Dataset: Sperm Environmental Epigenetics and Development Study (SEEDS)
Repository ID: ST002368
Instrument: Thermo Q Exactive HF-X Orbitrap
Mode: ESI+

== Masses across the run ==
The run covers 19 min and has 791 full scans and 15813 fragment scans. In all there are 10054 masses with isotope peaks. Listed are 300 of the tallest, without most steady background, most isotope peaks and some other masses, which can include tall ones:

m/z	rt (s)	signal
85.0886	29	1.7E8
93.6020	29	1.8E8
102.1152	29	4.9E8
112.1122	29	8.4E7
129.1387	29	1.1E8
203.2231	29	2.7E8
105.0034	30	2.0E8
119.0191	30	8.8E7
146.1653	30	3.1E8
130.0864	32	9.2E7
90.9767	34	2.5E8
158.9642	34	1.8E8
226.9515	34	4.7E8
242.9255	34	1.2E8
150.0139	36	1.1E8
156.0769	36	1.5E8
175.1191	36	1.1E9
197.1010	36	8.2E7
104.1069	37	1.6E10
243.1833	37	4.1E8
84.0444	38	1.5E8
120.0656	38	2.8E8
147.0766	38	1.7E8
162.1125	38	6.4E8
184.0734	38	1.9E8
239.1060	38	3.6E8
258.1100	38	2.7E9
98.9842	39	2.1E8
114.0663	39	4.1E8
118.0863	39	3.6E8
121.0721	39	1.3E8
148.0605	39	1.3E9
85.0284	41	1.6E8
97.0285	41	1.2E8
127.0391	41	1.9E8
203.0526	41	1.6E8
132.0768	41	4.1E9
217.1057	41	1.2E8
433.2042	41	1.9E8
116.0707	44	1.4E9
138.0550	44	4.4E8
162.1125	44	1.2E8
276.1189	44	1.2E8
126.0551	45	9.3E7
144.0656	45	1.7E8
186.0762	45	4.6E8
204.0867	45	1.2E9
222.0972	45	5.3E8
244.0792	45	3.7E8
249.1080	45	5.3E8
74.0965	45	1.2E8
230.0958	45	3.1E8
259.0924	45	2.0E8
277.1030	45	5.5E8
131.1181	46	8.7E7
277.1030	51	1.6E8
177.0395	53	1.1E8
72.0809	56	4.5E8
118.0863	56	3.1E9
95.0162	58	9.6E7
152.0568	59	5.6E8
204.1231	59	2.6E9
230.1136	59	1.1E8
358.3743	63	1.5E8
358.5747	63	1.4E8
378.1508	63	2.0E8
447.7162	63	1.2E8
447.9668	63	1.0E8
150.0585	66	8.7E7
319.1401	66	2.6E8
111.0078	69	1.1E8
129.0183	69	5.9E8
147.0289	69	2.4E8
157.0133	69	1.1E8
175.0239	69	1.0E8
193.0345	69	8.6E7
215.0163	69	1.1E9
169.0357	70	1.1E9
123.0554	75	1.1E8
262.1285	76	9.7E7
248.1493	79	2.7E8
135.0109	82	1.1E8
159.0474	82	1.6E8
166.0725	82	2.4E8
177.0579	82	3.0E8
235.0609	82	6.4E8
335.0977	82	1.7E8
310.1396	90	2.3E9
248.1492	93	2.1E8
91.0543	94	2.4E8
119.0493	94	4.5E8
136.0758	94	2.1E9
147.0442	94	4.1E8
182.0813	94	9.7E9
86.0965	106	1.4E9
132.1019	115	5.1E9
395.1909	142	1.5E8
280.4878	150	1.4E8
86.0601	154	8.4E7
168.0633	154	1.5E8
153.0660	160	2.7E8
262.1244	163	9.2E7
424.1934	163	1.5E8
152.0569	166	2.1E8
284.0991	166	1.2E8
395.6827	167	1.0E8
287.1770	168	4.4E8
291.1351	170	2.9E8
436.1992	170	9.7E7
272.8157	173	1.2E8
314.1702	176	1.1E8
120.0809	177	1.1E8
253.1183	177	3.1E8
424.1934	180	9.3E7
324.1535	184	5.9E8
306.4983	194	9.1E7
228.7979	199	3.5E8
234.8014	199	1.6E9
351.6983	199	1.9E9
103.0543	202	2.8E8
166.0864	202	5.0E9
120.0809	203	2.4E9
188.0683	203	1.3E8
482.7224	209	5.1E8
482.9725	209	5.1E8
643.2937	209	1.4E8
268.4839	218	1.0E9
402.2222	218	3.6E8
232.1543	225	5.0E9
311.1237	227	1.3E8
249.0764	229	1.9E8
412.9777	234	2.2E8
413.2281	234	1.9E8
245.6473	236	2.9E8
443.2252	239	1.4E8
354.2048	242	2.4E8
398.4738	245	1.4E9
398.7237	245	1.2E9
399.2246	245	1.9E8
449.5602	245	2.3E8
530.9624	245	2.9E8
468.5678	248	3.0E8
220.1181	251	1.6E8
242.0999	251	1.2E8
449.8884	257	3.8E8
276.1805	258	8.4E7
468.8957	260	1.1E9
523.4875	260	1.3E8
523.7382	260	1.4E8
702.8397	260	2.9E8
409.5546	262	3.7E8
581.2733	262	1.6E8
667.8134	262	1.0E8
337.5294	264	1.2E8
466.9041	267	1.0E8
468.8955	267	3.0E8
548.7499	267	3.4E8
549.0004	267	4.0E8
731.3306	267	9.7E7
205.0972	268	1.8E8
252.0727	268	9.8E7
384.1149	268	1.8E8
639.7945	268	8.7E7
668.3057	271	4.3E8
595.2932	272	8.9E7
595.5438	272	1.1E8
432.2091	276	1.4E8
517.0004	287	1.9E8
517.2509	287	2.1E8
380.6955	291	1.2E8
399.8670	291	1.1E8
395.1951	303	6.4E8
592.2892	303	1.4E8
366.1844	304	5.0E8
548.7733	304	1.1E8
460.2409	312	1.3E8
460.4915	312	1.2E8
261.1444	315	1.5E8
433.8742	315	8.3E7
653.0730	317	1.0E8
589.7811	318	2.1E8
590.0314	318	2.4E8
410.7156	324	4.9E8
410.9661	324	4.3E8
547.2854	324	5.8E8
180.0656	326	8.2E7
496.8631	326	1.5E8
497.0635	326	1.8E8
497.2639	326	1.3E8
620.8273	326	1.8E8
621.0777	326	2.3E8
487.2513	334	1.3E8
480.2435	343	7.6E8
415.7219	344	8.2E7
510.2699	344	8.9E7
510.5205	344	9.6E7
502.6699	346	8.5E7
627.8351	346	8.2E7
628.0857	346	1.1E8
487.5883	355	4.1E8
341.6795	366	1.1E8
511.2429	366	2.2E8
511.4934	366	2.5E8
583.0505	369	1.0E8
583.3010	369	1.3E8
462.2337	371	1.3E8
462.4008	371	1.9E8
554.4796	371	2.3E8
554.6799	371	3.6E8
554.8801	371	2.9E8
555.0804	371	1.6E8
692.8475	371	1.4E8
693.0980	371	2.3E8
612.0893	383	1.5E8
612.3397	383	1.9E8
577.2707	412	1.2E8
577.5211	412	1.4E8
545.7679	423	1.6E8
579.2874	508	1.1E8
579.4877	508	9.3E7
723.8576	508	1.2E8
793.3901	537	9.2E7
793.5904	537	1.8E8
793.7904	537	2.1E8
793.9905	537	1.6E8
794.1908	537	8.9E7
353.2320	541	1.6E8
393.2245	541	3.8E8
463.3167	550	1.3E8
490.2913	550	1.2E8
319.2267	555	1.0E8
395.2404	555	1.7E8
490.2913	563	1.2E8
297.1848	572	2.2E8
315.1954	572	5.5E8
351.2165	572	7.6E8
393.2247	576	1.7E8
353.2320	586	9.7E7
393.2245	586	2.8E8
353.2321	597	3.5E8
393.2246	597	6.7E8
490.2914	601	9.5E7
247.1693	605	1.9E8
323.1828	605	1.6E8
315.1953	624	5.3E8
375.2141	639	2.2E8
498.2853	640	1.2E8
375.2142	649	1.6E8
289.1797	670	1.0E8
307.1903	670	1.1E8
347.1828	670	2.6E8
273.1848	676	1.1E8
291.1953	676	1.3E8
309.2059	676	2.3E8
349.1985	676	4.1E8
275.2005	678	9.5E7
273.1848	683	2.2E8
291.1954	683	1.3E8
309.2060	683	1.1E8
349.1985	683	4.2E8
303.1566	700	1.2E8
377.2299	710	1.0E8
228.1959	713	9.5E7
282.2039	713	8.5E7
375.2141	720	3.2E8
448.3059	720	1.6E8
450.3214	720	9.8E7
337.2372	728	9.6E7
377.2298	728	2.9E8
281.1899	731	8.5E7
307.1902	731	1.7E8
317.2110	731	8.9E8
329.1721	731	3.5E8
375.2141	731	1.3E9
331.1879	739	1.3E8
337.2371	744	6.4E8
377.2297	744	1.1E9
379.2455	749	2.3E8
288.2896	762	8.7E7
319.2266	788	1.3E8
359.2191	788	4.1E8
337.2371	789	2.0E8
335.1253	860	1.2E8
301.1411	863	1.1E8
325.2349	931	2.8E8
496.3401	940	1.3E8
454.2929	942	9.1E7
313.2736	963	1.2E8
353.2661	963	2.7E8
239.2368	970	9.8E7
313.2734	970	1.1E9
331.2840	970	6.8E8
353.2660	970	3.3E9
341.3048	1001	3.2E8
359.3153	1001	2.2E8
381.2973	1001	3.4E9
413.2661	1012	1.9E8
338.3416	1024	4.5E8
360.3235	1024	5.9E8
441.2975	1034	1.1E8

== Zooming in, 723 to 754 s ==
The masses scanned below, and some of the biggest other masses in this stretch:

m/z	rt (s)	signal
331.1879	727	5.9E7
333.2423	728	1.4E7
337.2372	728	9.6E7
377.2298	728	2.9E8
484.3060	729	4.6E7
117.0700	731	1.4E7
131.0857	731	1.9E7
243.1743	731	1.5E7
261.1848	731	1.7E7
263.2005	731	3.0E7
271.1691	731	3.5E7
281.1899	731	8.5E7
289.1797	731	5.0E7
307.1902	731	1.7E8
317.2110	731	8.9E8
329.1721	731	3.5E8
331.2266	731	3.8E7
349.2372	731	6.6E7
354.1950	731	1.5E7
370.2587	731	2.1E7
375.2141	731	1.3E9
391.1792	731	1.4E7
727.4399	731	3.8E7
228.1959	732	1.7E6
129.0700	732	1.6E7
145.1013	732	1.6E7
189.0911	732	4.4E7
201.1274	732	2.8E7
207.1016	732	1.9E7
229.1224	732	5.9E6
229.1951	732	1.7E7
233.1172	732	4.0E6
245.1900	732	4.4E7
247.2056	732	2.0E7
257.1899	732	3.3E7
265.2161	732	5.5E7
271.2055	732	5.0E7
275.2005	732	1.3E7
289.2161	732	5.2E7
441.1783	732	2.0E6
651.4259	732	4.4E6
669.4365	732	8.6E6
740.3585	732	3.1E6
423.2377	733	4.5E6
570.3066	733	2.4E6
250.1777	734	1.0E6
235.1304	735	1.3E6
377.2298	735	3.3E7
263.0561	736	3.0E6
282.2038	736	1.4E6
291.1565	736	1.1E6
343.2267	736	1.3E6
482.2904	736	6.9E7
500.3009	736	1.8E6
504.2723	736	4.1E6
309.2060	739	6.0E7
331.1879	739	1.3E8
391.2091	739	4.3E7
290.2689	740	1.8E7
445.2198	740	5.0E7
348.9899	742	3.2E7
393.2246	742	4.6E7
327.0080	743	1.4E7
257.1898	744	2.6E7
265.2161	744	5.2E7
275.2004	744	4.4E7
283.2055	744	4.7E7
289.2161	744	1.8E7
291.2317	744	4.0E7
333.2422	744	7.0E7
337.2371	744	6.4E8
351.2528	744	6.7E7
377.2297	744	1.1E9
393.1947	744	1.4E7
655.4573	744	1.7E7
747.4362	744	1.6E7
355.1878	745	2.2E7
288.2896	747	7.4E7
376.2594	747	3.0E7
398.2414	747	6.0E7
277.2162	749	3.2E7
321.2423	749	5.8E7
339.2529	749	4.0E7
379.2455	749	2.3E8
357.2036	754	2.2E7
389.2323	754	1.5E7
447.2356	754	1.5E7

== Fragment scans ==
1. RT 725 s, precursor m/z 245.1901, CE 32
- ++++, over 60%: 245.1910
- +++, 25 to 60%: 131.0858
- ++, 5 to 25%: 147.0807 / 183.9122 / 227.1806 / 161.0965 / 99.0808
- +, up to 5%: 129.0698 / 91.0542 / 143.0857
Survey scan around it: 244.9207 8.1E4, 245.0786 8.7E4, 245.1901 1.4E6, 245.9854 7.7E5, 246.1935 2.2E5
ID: The ion is C17H25O+. (p = 0.99).
Peak assignments:
  245.1910 C17H25O+ (precursor)
  227.1806 C17H23+ (H2O lost)
  161.0965 C11H13O+ (C6H12 lost)
  147.0807 C10H11O+ (C7H14 lost)
  143.0857 C11H11+
  131.0858 C10H11+
  129.0698 C10H9+
  99.0808 C6H11O+
  91.0542 C7H7+

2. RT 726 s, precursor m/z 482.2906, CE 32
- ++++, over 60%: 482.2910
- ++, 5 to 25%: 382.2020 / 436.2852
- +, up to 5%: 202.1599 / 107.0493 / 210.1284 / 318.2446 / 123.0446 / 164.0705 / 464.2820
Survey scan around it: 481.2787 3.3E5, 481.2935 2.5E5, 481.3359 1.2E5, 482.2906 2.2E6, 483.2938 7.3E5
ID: The ion is C29H40NO5+. (p = 0.98).
Peak assignments:
  482.2910 C29H40NO5+ (precursor)
  436.2852 C28H38NO3+ (CH2O2 lost)
  382.2020 C23H28NO4+
  210.1284 C15H16N+
  202.1599 C14H20N+
  164.0705 C9H10NO2+
  123.0446 C7H7O2+
  107.0493 C7H7O+

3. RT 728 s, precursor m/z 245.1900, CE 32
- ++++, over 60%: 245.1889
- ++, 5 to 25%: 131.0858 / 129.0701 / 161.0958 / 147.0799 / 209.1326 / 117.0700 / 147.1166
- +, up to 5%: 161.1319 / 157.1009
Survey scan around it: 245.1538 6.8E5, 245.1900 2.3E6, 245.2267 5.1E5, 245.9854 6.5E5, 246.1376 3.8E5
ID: The ion is C17H25O+. (p = 0.97).
Peak assignments:
  245.1889 C17H25O+ (precursor)
  161.1319 C12H17+ (C5H8O lost)
  161.0958 C11H13O+ (C6H12 lost)
  157.1009 C12H13+ (C5H12O lost)
  147.1166 C11H15+ (C6H10O lost)
  147.0799 C10H11O+ (C7H14 lost)
  131.0858 C10H11+
  129.0701 C10H9+
  117.0700 C9H9+

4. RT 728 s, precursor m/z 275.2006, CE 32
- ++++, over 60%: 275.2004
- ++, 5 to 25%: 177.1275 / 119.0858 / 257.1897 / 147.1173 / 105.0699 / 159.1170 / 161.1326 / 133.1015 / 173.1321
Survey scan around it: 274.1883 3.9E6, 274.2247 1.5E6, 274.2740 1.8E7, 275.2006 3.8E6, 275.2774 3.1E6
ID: The ion is C18H27O2+. (p = 1.00).
Peak assignments:
  275.2004 C18H27O2+ (precursor)
  257.1897 C18H25O+ (H2O lost)
  177.1275 C12H17O+ (C6H10O lost)
  173.1321 C13H17+
  161.1326 C12H17+
  159.1170 C12H15+
  147.1173 C11H15+
  133.1015 C10H13+
  119.0858 C9H11+
  105.0699 C8H9+

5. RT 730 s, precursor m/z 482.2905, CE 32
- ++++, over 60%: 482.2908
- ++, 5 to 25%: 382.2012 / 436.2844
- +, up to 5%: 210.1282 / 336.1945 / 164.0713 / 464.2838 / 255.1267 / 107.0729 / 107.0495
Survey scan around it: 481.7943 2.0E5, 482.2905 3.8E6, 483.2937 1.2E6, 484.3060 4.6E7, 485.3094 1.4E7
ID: The ion is C29H40NO5+. (p = 0.98).
Peak assignments:
  482.2908 C29H40NO5+ (precursor)
  436.2844 C28H38NO3+ (CH2O2 lost)
  382.2012 C23H28NO4+
  336.1945 C19H28O5+•
  210.1282 C15H16N+
  164.0713 C9H10NO2+
  107.0729 C7H9N+•
  107.0495 C7H7O+

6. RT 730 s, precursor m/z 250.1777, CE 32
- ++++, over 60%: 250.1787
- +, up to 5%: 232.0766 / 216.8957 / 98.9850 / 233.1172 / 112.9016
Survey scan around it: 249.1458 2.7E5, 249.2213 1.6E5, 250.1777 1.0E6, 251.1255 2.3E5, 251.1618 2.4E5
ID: The ion is C13H25NNaO2+. Another ion of the same compound would help confirm this.

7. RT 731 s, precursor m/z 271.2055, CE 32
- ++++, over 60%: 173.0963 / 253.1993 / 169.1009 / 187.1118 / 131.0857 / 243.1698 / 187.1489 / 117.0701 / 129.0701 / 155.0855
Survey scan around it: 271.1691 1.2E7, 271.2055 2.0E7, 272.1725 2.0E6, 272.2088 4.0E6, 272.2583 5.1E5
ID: Small ions: 169.1009 C13H13+, 155.0855 C12H11+, 131.0857 C10H11+, 129.0701 C10H9+, 117.0701 C9H9+.

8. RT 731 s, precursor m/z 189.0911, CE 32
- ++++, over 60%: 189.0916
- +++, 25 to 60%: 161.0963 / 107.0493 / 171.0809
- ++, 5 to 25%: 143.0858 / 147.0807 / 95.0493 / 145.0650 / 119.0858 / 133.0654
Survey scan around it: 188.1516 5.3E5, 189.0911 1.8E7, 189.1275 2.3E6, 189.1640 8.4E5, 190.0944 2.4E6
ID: The ion is C12H13O2+. (p = 1.00).
Peak assignments:
  189.0916 C12H13O2+ (precursor)
  171.0809 C12H11O+ (H2O lost)
  161.0963 C11H13O+ (CO lost)
  147.0807 C10H11O+ (C2H2O lost)
  145.0650 C10H9O+ (C2H4O lost)
  143.0858 C11H11+ (CH2O2 lost)
  133.0654 C9H9O+ (C3H4O lost)
  119.0858 C9H11+ (C3H2O2 lost)
  107.0493 C7H7O+ (C5H6O lost)
  95.0493 C6H7O+ (C6H6O lost)

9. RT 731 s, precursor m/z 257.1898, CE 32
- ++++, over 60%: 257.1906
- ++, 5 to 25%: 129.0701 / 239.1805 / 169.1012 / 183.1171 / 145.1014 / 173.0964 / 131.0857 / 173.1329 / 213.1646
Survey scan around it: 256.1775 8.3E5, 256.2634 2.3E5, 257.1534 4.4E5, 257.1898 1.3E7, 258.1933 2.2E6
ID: The ion is C18H25O+. (p = 1.00).
Peak assignments:
  257.1906 C18H25O+ (precursor)
  239.1805 C18H23+ (H2O lost)
  213.1646 C16H21+ (C2H4O lost)
  183.1171 C14H15+ (C4H10O lost)
  173.1329 C13H17+ (C5H8O lost)
  173.0964 C12H13O+ (C6H12 lost)
  169.1012 C13H13+ (C5H12O lost)
  145.1014 C11H13+
  131.0857 C10H11+
  129.0701 C10H9+

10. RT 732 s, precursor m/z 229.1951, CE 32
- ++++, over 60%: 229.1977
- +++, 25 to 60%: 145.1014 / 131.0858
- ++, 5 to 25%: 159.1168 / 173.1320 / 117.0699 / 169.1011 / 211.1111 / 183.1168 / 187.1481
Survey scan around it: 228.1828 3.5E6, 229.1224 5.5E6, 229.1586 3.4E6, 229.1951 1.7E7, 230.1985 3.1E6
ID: Precursor loses C3H6 to 187.1481, C4H8 to 173.1320. Formula candidates: C17H25+, score 0.63. If C17H25+: assigned product ions: 187.1481 C14H19+, 173.1320 C13H17+, 159.1168 C12H15+, 145.1014 C11H13+, 131.0858 C10H11+, 117.0699 C9H9+.

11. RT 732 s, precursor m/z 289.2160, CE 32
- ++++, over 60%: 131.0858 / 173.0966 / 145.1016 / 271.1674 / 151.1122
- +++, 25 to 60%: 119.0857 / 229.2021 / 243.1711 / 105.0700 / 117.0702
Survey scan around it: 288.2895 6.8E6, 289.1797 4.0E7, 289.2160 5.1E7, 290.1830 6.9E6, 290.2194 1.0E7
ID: Formula candidates: C19H29O2+, score 0.54. If C19H29O2+: fragments: 173.0966 C12H13O+, 151.1122 C10H15O+, 145.1016 C11H13+, 131.0858 C10H11+, 119.0857 C9H11+, 117.0702 C9H9+, 105.0700 C8H9+.

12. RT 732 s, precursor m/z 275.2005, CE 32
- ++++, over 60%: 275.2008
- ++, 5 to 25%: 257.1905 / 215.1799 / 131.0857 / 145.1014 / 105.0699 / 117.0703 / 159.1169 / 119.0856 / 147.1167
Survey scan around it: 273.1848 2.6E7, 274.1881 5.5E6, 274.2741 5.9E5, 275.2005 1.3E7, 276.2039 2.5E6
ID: The ion is C18H27O2+. (p = 1.00).
Peak assignments:
  275.2008 C18H27O2+ (precursor)
  257.1905 C18H25O+ (H2O lost)
  215.1799 C16H23+ (C2H4O2 lost)
  159.1169 C12H15+
  147.1167 C11H15+
  145.1014 C11H13+
  131.0857 C10H11+
  119.0856 C9H11+
  117.0703 C9H9+
  105.0699 C8H9+

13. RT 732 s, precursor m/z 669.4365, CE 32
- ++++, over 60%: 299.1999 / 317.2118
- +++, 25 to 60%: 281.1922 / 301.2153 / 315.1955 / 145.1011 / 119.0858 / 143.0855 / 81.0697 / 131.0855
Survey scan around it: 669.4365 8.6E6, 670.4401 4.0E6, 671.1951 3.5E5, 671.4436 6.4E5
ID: Tentative composition C40H61O8+. A better scan would help confirm this. (p = 0.81).
Peak assignments:
  317.2118 C20H29O3+
  315.1955 C20H27O3+
  299.1999 C20H27O2+
  145.1011 C11H13+
  143.0855 C11H11+
  131.0855 C10H11+
  119.0858 C9H11+
  81.0697 C6H9+

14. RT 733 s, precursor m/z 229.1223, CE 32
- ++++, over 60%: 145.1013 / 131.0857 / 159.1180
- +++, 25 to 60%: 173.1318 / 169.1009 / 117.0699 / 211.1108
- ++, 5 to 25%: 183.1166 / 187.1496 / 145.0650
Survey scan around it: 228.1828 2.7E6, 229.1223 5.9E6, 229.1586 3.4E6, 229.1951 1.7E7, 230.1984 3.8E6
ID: The ion is C15H17O2+. (p = 1.00).
Peak assignments:
  183.1166 C14H15+ (CH2O2 lost)
  173.1318 C13H17+ (C2O2 lost)
  169.1009 C13H13+ (C2H4O2 lost)
  159.1180 C12H15+ (C3H2O2 lost)
  145.1013 C11H13+ (C4H4O2 lost)
  145.0650 C10H9O+ (C5H8O lost)
  131.0857 C10H11+ (C5H6O2 lost)
  117.0699 C9H9+

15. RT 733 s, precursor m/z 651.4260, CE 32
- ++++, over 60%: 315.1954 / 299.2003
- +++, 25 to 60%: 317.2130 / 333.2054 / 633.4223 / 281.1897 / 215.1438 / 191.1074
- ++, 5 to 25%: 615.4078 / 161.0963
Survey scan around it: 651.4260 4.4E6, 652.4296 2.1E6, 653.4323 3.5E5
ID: Tentative composition C40H59O7+. (p = 0.60).
Peak assignments:
  333.2054 C20H29O4+
  315.1954 C20H27O3+
  299.2003 C20H27O2+
  281.1897 C20H25O+
  215.1438 C15H19O+
  191.1074 C12H15O2+
  161.0963 C11H13O+

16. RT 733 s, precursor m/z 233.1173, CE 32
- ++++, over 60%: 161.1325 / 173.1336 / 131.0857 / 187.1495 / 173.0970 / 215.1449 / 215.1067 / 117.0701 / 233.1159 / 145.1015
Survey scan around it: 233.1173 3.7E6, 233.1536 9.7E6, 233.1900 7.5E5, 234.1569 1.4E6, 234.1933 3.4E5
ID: The ion is C14H17O3+. (p = 1.00).
Peak assignments:
  233.1159 C14H17O3+ (precursor)
  215.1067 C14H15O2+ (H2O lost)
  173.0970 C12H13O+ (C2H4O2 lost)
  161.1325 C12H17+ (C2O3 lost)
  145.1015 C11H13+ (C3H4O3 lost)
  131.0857 C10H11+
  117.0701 C9H9+

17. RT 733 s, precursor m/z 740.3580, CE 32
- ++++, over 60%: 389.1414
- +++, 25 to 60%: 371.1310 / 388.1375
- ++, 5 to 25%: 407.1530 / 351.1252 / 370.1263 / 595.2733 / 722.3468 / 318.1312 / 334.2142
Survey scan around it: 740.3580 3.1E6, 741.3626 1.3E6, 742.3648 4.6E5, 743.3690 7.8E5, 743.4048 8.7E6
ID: Precursor loses H2O to 722.3468.

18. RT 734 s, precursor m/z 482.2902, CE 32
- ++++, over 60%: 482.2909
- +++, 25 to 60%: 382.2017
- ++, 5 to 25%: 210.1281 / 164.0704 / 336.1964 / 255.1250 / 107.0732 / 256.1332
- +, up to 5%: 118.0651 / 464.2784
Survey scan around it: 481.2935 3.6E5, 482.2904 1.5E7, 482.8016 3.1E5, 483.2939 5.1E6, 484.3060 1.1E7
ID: The ion is C29H40NO5+. (p = 0.98).
Peak assignments:
  482.2909 C29H40NO5+ (precursor)
  464.2784 C29H38NO4+ (H2O lost)
  382.2017 C23H28NO4+
  336.1964 C22H26NO2+
  256.1332 C16H18NO2+
  255.1250 C16H17NO2+•
  210.1281 C15H16N+
  164.0704 C9H10NO2+
  118.0651 C8H8N+
  107.0732 C7H9N+•

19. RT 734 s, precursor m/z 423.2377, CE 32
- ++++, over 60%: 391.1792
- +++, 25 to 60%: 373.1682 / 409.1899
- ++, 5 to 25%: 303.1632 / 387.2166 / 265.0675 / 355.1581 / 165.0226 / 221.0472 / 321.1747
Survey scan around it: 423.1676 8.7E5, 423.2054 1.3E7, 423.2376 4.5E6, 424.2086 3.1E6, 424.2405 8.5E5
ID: The ion is C23H35O7+. A better scan would help confirm this. Much of the strong signal is not assigned to this ion. The spectrum may be mixed.

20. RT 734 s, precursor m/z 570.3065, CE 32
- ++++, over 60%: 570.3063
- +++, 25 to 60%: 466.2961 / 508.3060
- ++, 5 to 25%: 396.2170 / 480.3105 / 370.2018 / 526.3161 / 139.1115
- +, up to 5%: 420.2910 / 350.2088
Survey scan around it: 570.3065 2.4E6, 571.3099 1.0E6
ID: Formula only (level 4): C32H43NO8, [M+H]+.
Peak assignments:
  570.3063 C32H44NO8+ (precursor)
  526.3161 C31H44NO6+ (CO2 lost)
  508.3060 C31H42NO5+ (CH2O3 lost)
  480.3105 C30H42NO4+ (C2H2O4 lost)
  466.2961 C29H40NO4+
  420.2910 C28H38NO2+
  396.2170 C24H30NO4+
  370.2018 C22H28NO4+
  350.2088 C20H30O5+•
  139.1115 C9H15O+

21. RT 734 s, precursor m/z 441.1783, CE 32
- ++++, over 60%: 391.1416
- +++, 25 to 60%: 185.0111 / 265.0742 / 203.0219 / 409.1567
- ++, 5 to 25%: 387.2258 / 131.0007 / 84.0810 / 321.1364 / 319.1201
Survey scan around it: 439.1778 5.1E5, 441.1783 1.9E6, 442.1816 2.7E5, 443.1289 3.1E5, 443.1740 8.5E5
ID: Small ions: 84.0810 C5H10N+. Formula candidates: C21H30ClN2O6+, score 0.22.

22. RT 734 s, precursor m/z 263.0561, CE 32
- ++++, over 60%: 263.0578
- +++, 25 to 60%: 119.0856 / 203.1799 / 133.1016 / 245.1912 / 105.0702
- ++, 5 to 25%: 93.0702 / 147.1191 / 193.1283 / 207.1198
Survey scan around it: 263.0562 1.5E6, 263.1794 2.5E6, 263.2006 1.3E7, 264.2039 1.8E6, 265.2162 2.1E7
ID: Likely inorganic or metal-containing ion. A better scan would help confirm this. (p = 0.78) The spectrum may be mixed.

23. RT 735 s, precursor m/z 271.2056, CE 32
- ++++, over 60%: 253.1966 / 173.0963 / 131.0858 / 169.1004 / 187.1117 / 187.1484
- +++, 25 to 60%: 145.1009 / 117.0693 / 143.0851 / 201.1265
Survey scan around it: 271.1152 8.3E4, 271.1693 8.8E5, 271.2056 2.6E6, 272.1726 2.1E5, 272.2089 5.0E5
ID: Small ions: 145.1009 C11H13+, 143.0851 C11H11+, 131.0858 C10H11+.

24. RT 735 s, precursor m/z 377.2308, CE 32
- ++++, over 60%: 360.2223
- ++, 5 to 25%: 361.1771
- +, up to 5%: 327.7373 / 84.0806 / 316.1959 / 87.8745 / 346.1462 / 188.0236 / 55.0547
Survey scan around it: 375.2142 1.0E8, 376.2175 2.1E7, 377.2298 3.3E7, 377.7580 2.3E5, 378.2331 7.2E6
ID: The ion is C20H34NaO5+. A better scan would help confirm this. Much of the strong signal is not assigned to this ion.

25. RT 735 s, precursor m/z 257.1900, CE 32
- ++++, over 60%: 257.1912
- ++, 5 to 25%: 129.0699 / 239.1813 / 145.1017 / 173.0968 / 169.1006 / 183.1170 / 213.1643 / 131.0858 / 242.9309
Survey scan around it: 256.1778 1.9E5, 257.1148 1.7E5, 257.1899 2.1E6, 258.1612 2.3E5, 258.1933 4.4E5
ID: The ion is C18H25O+. (p = 1.00).
Peak assignments:
  257.1912 C18H25O+ (precursor)
  213.1643 C16H21+ (C2H4O lost)
  183.1170 C14H15+ (C4H10O lost)
  173.0968 C12H13O+ (C6H12 lost)
  169.1006 C13H13+ (C5H12O lost)
  145.1017 C11H13+
  131.0858 C10H11+
  129.0699 C10H9+

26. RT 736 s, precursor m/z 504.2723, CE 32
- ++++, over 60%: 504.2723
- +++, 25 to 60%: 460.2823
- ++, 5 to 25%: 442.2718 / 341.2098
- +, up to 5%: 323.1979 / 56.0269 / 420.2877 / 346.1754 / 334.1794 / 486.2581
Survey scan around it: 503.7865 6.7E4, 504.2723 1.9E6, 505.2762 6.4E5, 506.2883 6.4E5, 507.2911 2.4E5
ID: Ion C29H39NNaO5+, likely [M+Na]+ of C29H39NO5; structure open. (p = 0.78).
Peak assignments:
  504.2723 C29H39NNaO5+ (precursor)
  460.2823 C28H39NNaO3+ (CO2 lost)
  442.2718 C28H37NNaO2+ (CH2O3 lost)
  420.2877 C26H39NNaO2+ (C3O3 lost)
  341.2098 C20H30NaO3+
  323.1979 C20H28NaO2+

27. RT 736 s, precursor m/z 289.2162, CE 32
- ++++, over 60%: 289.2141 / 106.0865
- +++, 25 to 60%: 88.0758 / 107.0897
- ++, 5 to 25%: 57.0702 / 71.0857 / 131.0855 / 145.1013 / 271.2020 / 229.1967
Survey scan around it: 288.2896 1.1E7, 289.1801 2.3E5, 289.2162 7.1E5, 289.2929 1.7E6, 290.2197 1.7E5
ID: Small ions: 145.1013 C11H13+, 131.0855 C10H11+, 88.0758 C4H10NO+, 71.0857 C5H11+, 57.0702 C4H9+. The spectrum may be mixed.

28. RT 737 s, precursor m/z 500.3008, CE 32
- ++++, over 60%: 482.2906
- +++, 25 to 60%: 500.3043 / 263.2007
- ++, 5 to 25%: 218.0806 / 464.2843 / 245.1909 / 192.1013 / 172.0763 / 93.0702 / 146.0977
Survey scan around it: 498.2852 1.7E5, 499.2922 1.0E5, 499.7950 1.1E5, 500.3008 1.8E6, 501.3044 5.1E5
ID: Ion C29H42NO6+, likely [M+H]+ of C29H41NO6; structure open. (p = 0.80).
Peak assignments:
  500.3043 C29H42NO6+ (precursor)
  482.2906 C29H40NO5+ (H2O lost)
  263.2007 C17H27O2+
  245.1909 C17H25O+
  218.0806 C12H12NO3+
  192.1013 C11H14NO2+
  172.0763 C11H10NO+
  93.0702 C7H9+

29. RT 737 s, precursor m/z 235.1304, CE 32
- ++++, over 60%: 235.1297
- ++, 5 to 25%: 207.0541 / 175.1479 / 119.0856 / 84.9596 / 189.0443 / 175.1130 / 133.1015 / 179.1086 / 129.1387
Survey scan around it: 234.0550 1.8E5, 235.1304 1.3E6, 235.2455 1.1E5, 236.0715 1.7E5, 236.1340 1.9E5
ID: The ion is C12H20NaO3+. Another ion of the same compound would help confirm this.

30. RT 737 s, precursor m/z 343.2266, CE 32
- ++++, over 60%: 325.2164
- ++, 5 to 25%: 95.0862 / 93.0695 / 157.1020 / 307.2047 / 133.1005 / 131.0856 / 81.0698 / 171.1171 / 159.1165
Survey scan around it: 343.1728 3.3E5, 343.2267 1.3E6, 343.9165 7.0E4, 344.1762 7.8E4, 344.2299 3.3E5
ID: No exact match. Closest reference: Gitoxigenin, CC12CCC(O)CC1CCC1C2CCC2(C)C(C3=CC(=O)OC3)C(O)CC12O ([M+H-H2O]+ 373.2373), shifted by -30.0106 (-CH2O). Ion formula C22H31O3+. The scaffold is a hypothesis.
Peak assignments:
  325.2164 C22H29O2+ (H2O lost)
  171.1171 C13H15+
  159.1165 C12H15+
  157.1020 C12H13+
  133.1005 C10H13+
  131.0856 C10H11+
  95.0862 C7H11+
  93.0695 C7H9+
  81.0698 C6H9+

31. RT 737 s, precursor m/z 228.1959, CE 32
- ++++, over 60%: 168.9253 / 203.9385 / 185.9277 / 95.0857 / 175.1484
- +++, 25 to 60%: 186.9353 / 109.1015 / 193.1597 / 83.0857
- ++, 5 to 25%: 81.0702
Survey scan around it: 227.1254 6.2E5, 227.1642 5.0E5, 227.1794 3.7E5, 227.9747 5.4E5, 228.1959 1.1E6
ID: The ion is C13H26NO2+.

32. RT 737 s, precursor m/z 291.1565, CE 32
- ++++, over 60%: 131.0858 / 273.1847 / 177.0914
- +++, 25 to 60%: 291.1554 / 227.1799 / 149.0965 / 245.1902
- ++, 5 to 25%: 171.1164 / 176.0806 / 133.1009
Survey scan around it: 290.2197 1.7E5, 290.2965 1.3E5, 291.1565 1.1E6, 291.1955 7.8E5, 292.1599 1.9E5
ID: Tentative composition C15H24NaO4+. A better scan would help confirm this. (p = 0.80).
Peak assignments:
  291.1554 C15H24NaO4+ (precursor)
  177.0914 C11H13O2+
  171.1164 C13H15+
  149.0965 C10H13O+
  133.1009 C10H13+
  131.0858 C10H11+

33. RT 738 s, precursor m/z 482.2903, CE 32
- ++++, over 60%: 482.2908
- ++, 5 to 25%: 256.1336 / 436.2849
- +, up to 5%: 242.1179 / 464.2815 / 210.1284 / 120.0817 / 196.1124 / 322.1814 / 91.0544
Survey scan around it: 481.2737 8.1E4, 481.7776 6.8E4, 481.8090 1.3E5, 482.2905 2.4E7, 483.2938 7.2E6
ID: Comes out with scan 26, and the two masses fit one molecule, C29H39NO5, as [M+Na]+ there and [M+H]+ here. So this ion is probably C29H40NO5+.
Peak assignments:
  482.2908 C29H40NO5+ (precursor)
  464.2815 C29H38NO4+ (H2O lost)
  436.2849 C28H38NO3+ (CH2O2 lost)
  322.1814 C21H24NO2+
  256.1336 C16H18NO2+
  242.1179 C15H16NO2+
  210.1284 C15H16N+
  196.1124 C14H14N+
  120.0817 C8H10N+
  91.0544 C7H7+

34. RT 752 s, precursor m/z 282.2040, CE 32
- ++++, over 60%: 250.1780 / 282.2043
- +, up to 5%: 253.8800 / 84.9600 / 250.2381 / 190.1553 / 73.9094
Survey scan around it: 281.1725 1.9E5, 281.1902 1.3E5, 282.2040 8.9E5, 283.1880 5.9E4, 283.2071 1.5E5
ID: Tentatively N,N-bis(2-hydroxyethyl)decanamide, CCCCCCCCCC(=O)N(CCO)CCO (C14H29NO3, [M+Na]+). (p = 0.68). Likely class: Fatty Acyls. Another ion of the same compound would help confirm this.
Peak assignments:
  282.2043 C14H29NNaO3+ (precursor)
  250.1780 C13H25NNaO2+ (CH4O lost)

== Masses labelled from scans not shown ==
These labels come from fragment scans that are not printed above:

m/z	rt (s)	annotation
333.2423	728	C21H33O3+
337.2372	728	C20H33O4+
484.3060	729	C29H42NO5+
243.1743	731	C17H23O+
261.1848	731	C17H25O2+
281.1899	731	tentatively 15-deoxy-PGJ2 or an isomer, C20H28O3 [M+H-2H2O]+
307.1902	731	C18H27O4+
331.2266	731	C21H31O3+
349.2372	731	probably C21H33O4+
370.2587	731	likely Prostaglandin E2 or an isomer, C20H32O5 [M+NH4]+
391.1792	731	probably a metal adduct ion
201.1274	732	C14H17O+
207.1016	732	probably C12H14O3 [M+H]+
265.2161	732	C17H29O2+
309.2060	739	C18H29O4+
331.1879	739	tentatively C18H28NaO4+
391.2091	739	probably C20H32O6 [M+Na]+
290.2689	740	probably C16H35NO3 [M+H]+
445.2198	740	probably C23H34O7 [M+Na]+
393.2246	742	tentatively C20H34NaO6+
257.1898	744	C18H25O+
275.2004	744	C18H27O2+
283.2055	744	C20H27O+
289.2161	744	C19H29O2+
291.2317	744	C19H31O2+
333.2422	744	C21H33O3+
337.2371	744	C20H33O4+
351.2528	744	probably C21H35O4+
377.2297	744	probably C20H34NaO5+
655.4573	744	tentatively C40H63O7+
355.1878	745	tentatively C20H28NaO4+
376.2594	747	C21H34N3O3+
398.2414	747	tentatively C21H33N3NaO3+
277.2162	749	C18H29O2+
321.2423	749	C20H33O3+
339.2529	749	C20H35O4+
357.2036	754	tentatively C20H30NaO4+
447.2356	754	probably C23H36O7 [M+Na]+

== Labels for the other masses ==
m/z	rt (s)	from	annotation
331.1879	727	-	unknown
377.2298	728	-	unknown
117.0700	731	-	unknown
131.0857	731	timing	probably an in-source fragment of the molecule that gives 257.1899 (C18H25O+)
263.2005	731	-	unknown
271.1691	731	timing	probably [M+H-2H2O]+ of the molecule that gives 307.1902 (C18H26O4)
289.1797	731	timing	probably [M+H-H2O]+ of the molecule that gives 307.1902 (C18H26O4)
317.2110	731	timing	probably [M+H-2H2O]+ of the molecule that gives 370.2587 (likely Prostaglandin E2 or an isomer)
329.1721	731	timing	probably [M+Na]+ of the molecule that gives 307.1902 (C18H26O4)
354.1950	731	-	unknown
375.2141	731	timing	probably [M+Na]+ of the molecule that gives 370.2587 (likely Prostaglandin E2 or an isomer)
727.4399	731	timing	probably [2M+Na]+ of the molecule that gives 370.2587 (likely Prostaglandin E2 or an isomer)
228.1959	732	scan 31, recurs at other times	probably C13H26NO2+ (perhaps background, or a peak's tail)
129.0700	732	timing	probably an in-source fragment of the molecule that gives 257.1899 (C18H25O+)
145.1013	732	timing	probably an in-source fragment of the molecule that gives 257.1899 (C18H25O+)
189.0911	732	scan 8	C12H13O2+
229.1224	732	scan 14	C15H17O2+
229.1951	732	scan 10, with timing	probably [M+H-2H2O]+ of the molecule that gives 265.2161 (C17H28O2)
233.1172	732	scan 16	C14H17O3+
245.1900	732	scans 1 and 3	C17H25O+
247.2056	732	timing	probably [M+H-H2O]+ of the molecule that gives 265.2161 (C17H28O2)
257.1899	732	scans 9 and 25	C18H25O+
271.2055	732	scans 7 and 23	unknown
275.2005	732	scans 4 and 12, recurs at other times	C18H27O2+ (perhaps background, or a peak's tail)
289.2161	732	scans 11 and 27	unknown
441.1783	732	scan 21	unknown
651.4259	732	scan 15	tentatively C40H59O7+
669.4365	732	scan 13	tentatively C40H61O8+
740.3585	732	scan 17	unknown
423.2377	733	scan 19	probably C23H35O7+ (the spectrum may be mixed)
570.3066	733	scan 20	probably C32H43NO8 [M+H]+
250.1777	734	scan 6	probably C13H25NNaO2+
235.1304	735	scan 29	probably C12H20NaO3+
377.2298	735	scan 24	probably C20H34NaO5+ (the spectrum may be mixed)
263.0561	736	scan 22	probably an inorganic or metal-containing ion
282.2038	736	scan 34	tentatively N,N-bis(2-hydroxyethyl)decanamide, C14H29NO3 [M+Na]+, usually a lab contaminant
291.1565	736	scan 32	tentatively C15H24NaO4+
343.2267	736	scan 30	C22H31O3+
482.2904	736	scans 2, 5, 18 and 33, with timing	probably [M+H]+ of the molecule that gives 504.2723 (C29H39NO5)
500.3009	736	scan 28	probably C29H41NO6 [M+H]+
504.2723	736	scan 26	probably C29H39NO5 [M+Na]+
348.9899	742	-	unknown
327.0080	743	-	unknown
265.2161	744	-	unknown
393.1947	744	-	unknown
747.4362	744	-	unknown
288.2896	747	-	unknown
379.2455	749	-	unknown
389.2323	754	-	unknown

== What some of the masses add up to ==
- At 731 s, 4 masses probably come from one molecule, likely Prostaglandin E2 or an isomer (C20H32O5): 370.2587 [M+NH4]+, 375.2141 [M+Na]+, 317.2110 [M+H-2H2O]+ and 727.4399 [2M+Na]+.
- At 731 s, 4 masses probably come from one molecule, C18H26O4: 307.1902 [M+H]+, 329.1721 [M+Na]+, 289.1797 [M+H-H2O]+ and 271.1691 [M+H-2H2O]+.
- At 732 s, 3 masses probably come from one molecule, C17H28O2: 265.2161 [M+H]+, 247.2056 [M+H-H2O]+ and 229.1951 [M+H-2H2O]+.
- At 736 s, 2 masses probably come from one molecule, C29H39NO5: 504.2723 [M+Na]+ and 482.2904 [M+H]+.